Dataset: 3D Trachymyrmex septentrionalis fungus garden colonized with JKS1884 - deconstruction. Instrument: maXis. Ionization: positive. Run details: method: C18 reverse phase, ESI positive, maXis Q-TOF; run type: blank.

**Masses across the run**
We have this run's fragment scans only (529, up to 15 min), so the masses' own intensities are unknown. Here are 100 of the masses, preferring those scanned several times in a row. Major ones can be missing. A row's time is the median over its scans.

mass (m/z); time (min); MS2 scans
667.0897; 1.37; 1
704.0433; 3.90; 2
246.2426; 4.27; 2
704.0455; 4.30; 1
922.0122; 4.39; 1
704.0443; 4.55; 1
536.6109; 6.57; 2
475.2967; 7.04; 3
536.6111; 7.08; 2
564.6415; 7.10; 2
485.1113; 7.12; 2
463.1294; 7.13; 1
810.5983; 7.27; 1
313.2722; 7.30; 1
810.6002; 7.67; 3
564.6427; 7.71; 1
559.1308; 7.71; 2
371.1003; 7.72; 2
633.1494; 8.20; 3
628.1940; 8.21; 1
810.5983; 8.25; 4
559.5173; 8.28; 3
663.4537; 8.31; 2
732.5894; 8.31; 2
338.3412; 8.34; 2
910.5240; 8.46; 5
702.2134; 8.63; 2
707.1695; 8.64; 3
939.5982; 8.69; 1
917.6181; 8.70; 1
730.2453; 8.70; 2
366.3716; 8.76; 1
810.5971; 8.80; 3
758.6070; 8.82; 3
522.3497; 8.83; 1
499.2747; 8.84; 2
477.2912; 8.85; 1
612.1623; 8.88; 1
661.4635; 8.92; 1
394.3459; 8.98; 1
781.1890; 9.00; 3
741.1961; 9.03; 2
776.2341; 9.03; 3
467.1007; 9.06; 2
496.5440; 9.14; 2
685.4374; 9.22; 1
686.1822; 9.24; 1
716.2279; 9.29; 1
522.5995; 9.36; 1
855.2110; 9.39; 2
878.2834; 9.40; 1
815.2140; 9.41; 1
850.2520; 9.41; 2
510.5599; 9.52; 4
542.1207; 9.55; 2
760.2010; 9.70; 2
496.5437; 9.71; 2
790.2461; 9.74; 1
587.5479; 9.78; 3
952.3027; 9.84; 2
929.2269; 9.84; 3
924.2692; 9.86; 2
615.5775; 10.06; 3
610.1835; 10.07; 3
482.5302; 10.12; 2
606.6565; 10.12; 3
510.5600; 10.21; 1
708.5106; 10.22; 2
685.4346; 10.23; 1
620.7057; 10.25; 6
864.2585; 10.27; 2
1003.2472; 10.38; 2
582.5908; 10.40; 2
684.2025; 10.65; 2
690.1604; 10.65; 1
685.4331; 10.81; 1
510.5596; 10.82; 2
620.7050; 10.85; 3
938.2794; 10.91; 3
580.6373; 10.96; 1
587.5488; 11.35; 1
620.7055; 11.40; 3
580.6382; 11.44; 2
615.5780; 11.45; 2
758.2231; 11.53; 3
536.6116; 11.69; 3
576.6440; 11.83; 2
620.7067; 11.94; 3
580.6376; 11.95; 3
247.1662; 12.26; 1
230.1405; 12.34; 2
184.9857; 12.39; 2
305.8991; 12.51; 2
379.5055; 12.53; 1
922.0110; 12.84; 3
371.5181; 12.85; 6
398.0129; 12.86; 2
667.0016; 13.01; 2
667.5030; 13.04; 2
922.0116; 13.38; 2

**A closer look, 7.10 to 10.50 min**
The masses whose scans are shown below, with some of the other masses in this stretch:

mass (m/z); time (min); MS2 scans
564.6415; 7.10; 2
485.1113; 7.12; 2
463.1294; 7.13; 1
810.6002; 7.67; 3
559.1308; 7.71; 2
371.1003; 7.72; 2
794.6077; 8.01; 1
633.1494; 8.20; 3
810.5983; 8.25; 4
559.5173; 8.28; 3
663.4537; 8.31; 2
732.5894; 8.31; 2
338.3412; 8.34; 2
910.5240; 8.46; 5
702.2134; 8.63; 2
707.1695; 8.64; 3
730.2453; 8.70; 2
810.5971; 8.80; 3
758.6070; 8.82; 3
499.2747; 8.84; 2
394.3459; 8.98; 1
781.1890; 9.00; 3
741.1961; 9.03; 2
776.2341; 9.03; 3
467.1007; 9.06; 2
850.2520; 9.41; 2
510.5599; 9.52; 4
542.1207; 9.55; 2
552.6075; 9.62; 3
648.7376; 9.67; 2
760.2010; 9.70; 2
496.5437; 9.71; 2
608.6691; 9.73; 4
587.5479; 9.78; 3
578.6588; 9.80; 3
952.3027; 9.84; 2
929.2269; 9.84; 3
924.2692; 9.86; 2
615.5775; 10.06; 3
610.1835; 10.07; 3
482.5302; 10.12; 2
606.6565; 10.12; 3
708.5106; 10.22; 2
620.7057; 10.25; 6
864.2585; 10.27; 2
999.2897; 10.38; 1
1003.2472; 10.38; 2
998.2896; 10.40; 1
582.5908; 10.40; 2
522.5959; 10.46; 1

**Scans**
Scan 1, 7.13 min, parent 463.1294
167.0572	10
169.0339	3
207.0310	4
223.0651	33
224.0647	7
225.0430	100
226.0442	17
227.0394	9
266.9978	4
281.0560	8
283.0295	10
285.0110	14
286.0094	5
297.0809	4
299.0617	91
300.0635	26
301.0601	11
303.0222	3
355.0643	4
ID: Reads as siloxane background ion.

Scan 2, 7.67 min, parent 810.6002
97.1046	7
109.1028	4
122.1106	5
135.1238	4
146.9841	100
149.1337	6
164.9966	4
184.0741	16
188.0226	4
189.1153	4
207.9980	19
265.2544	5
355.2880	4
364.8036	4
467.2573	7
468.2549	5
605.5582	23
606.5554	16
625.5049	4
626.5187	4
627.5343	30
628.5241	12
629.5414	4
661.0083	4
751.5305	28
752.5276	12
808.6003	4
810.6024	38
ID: The ion is C44H86NNaO8P+. Class: Glycerophospholipids.
Peak formulas, by exact mass: 146.9841 = C4H4O4P+ | 149.1337 = C11H17+ | 207.9980 = C3H8NNaO6P+ | 265.2544 = C18H33O+ | 751.5305 = C41H77NaO8P+

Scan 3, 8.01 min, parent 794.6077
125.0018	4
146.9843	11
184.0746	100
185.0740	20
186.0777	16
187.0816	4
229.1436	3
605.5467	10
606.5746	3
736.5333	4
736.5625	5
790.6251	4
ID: Likely the lipid PC O-38:5 (C46H84NO7P, [M+H]+).
Peak formulas, by exact mass: 146.9843 = C4H4O4P+ | 184.0746 = C5H15NO4P+ | 736.5625 = C43H79NO6P+

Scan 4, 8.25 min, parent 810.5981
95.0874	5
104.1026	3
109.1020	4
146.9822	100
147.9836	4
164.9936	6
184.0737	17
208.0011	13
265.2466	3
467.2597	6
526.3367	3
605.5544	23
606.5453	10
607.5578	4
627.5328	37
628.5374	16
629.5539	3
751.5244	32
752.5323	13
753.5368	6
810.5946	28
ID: The ion is C44H86NNaO8P+. Class: Glycerophospholipids.
Peak formulas, by exact mass: 109.1020 = C8H13+ | 146.9822 = C2H5NaO4P+ | 164.9936 = C2H7NaO5P+ | 751.5244 = C41H77NaO8P+ | 810.5946 = C44H86NNaO8P+ precursor

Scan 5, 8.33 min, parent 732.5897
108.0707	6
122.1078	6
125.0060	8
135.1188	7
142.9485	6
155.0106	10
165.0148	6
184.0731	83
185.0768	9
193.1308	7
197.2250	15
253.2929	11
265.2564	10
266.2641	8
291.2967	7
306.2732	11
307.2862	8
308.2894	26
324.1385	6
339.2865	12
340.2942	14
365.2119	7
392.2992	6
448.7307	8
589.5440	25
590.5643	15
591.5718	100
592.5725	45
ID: The ion is C41H83NO7P+. Class: Glycerophospholipids.
Peak formulas, by exact mass: 155.0106 = C3H8O5P+ | 184.0731 = C5H15NO4P+ | 590.5643 = C35H77NO3P+ | 591.5718 = C39H75O3+

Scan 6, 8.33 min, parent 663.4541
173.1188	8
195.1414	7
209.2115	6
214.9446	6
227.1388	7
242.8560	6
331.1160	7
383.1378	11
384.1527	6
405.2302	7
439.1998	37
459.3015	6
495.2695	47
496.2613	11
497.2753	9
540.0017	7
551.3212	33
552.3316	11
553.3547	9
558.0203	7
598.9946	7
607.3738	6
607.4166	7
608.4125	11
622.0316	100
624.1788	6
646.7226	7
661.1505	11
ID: The ion is C42H64O4P+.

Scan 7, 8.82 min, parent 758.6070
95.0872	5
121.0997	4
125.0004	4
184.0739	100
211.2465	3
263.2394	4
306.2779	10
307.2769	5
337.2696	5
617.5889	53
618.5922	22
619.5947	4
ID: The ion is C43H85NO7P+. Class: Glycerophospholipids.
Peak formulas, by exact mass: 125.0004 = C2H6O4P+ | 184.0739 = C5H15NO4P+ | 617.5889 = C41H77O3+

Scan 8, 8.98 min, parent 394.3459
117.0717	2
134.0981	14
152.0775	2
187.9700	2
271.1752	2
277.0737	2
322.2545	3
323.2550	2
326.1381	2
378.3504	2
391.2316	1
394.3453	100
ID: The ion is C28H44N+. This scan alone may not settle the call.

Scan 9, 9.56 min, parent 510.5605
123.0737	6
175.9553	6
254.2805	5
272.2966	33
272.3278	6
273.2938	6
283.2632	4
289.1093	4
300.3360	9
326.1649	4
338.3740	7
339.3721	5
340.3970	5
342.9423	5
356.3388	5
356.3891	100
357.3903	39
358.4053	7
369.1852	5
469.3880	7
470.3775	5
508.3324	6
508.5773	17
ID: Best ion formula, uncertain: C34H72NO+.
Peak formulas, by exact mass: 272.2966 = C17H38NO+ | 356.3891 = C23H50NO+

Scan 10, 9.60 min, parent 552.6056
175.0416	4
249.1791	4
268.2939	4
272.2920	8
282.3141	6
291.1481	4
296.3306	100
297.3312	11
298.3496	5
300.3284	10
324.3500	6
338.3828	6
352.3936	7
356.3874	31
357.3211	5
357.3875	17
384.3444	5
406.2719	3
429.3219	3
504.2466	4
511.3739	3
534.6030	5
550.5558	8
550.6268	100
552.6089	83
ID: Best ion formula, uncertain: C37H78NO+.
Peak formulas, by exact mass: 296.3306 = C20H42N+ | 352.3936 = C24H50N+ | 356.3874 = C23H50NO+ | 552.6089 = C37H78NO+ precursor

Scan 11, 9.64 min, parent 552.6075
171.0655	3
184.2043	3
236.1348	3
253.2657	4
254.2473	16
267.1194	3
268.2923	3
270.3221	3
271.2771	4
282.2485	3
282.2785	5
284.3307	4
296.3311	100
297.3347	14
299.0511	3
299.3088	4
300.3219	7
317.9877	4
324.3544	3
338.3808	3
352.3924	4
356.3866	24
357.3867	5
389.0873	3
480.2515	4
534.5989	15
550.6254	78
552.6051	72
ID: Best ion formula, uncertain: C37H78NO+.

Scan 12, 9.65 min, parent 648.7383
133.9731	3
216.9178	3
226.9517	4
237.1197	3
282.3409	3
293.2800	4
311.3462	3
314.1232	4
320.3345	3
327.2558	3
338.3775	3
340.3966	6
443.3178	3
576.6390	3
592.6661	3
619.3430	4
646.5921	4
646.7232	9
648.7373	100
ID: Best ion formula, uncertain: C45H94N+.

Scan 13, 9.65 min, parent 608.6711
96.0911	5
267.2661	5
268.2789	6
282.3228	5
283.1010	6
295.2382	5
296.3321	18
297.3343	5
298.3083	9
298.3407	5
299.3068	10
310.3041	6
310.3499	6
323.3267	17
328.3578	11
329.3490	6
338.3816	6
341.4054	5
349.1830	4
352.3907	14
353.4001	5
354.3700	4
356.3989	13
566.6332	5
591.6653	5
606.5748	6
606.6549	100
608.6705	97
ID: Best ion formula, uncertain: C41H86NO+.

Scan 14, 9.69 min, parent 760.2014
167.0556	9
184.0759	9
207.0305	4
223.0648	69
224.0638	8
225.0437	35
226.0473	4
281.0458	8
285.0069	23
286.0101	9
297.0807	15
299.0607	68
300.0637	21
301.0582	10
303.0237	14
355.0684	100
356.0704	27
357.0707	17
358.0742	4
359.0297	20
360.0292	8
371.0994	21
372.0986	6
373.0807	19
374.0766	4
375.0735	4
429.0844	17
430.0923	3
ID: Reads as siloxane background ion.

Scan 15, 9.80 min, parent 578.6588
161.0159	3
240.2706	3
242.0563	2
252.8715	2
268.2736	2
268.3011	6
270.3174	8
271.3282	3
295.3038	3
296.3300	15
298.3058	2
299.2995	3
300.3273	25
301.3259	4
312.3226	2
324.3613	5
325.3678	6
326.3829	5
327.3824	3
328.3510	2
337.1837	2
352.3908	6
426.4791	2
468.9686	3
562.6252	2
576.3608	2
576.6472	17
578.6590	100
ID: Best ion formula, uncertain: C40H84N+.

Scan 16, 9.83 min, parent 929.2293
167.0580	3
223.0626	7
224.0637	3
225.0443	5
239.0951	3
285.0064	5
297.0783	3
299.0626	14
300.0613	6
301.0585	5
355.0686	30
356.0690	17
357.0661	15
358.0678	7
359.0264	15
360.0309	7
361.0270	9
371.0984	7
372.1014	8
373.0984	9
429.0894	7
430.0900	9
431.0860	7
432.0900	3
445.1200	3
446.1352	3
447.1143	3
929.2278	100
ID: Reads as siloxane background ion.

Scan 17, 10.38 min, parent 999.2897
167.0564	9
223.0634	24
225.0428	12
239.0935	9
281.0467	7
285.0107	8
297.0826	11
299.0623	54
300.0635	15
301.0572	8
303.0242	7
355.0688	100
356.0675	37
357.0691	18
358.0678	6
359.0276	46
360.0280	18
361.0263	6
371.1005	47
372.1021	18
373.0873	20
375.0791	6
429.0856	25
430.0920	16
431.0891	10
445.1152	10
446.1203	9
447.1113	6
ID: Reads as siloxane background ion.

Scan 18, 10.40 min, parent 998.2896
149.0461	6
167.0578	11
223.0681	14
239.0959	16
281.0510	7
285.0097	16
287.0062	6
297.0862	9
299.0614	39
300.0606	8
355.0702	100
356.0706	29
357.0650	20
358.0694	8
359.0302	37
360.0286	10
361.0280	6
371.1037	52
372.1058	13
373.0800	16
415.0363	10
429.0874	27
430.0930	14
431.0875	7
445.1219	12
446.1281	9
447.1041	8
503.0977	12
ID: Reads as siloxane background ion.

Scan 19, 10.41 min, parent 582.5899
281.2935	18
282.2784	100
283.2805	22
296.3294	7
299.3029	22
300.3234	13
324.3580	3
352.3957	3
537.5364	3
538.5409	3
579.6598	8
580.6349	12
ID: Tentatively N-[2-(hexadecanoylamino)ethyl]octadecanamide, CCCCCCCCCCCCCCCCCC(=O)NCCNC(=O)CCCCCCCCCCCCCCC or a related isomer (C36H72N2O2, [M+NH4]+). This scan alone may not settle the call.
Peak formulas, by exact mass: 282.2784 = C18H36NO+

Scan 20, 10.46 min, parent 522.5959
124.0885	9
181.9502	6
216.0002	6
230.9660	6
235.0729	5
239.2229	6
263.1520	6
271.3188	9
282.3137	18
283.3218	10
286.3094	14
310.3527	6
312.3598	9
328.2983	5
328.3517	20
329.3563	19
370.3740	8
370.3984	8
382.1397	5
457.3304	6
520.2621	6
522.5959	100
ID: Best ion formula, uncertain: C36H76N+. This scan alone may not settle the call.

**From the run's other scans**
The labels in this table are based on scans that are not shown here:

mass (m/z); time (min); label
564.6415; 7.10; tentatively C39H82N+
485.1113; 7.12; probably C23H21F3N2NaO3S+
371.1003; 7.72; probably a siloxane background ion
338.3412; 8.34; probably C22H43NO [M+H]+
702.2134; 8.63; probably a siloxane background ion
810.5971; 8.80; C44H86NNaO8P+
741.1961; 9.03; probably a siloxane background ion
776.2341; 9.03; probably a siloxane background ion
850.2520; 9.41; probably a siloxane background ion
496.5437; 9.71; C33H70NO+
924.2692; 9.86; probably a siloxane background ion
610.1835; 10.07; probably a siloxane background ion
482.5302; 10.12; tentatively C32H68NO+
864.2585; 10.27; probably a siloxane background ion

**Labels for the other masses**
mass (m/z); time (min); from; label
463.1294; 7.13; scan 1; probably a siloxane background ion
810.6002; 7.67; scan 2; C44H86NNaO8P+
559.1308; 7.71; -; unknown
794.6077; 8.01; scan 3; likely PC O-38:5, C46H84NO7P [M+H]+
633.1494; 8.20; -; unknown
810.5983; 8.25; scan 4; C44H86NNaO8P+
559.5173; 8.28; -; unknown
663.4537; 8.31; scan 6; probably C42H64O4P+
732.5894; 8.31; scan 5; C41H83NO7P+
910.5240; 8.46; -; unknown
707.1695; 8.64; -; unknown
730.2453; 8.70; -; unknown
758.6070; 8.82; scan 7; C43H85NO7P+
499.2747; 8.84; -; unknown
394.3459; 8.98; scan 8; probably C28H44N+
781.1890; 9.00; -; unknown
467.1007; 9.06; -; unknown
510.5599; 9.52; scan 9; tentatively C34H72NO+
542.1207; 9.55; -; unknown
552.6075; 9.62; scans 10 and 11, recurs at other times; tentatively C37H78NO+ (perhaps background, or a peak's tail)
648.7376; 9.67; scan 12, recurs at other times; tentatively C45H94N+ (perhaps background, or a peak's tail)
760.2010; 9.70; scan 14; probably a siloxane background ion
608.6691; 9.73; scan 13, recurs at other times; tentatively C41H86NO+ (perhaps background, or a peak's tail)
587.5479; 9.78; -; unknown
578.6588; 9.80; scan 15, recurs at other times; tentatively C40H84N+ (perhaps background, or a peak's tail)
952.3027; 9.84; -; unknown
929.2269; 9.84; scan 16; probably a siloxane background ion
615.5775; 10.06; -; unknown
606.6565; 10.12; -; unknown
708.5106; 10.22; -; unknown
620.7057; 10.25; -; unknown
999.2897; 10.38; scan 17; probably a siloxane background ion
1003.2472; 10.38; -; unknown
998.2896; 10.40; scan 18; probably a siloxane background ion
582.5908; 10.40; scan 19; tentatively N-[2-(hexadecanoylamino)ethyl]octadecanamide or an isomer, C36H72N2O2 [M+NH4]+, usually a lab contaminant
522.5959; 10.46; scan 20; tentatively C36H76N+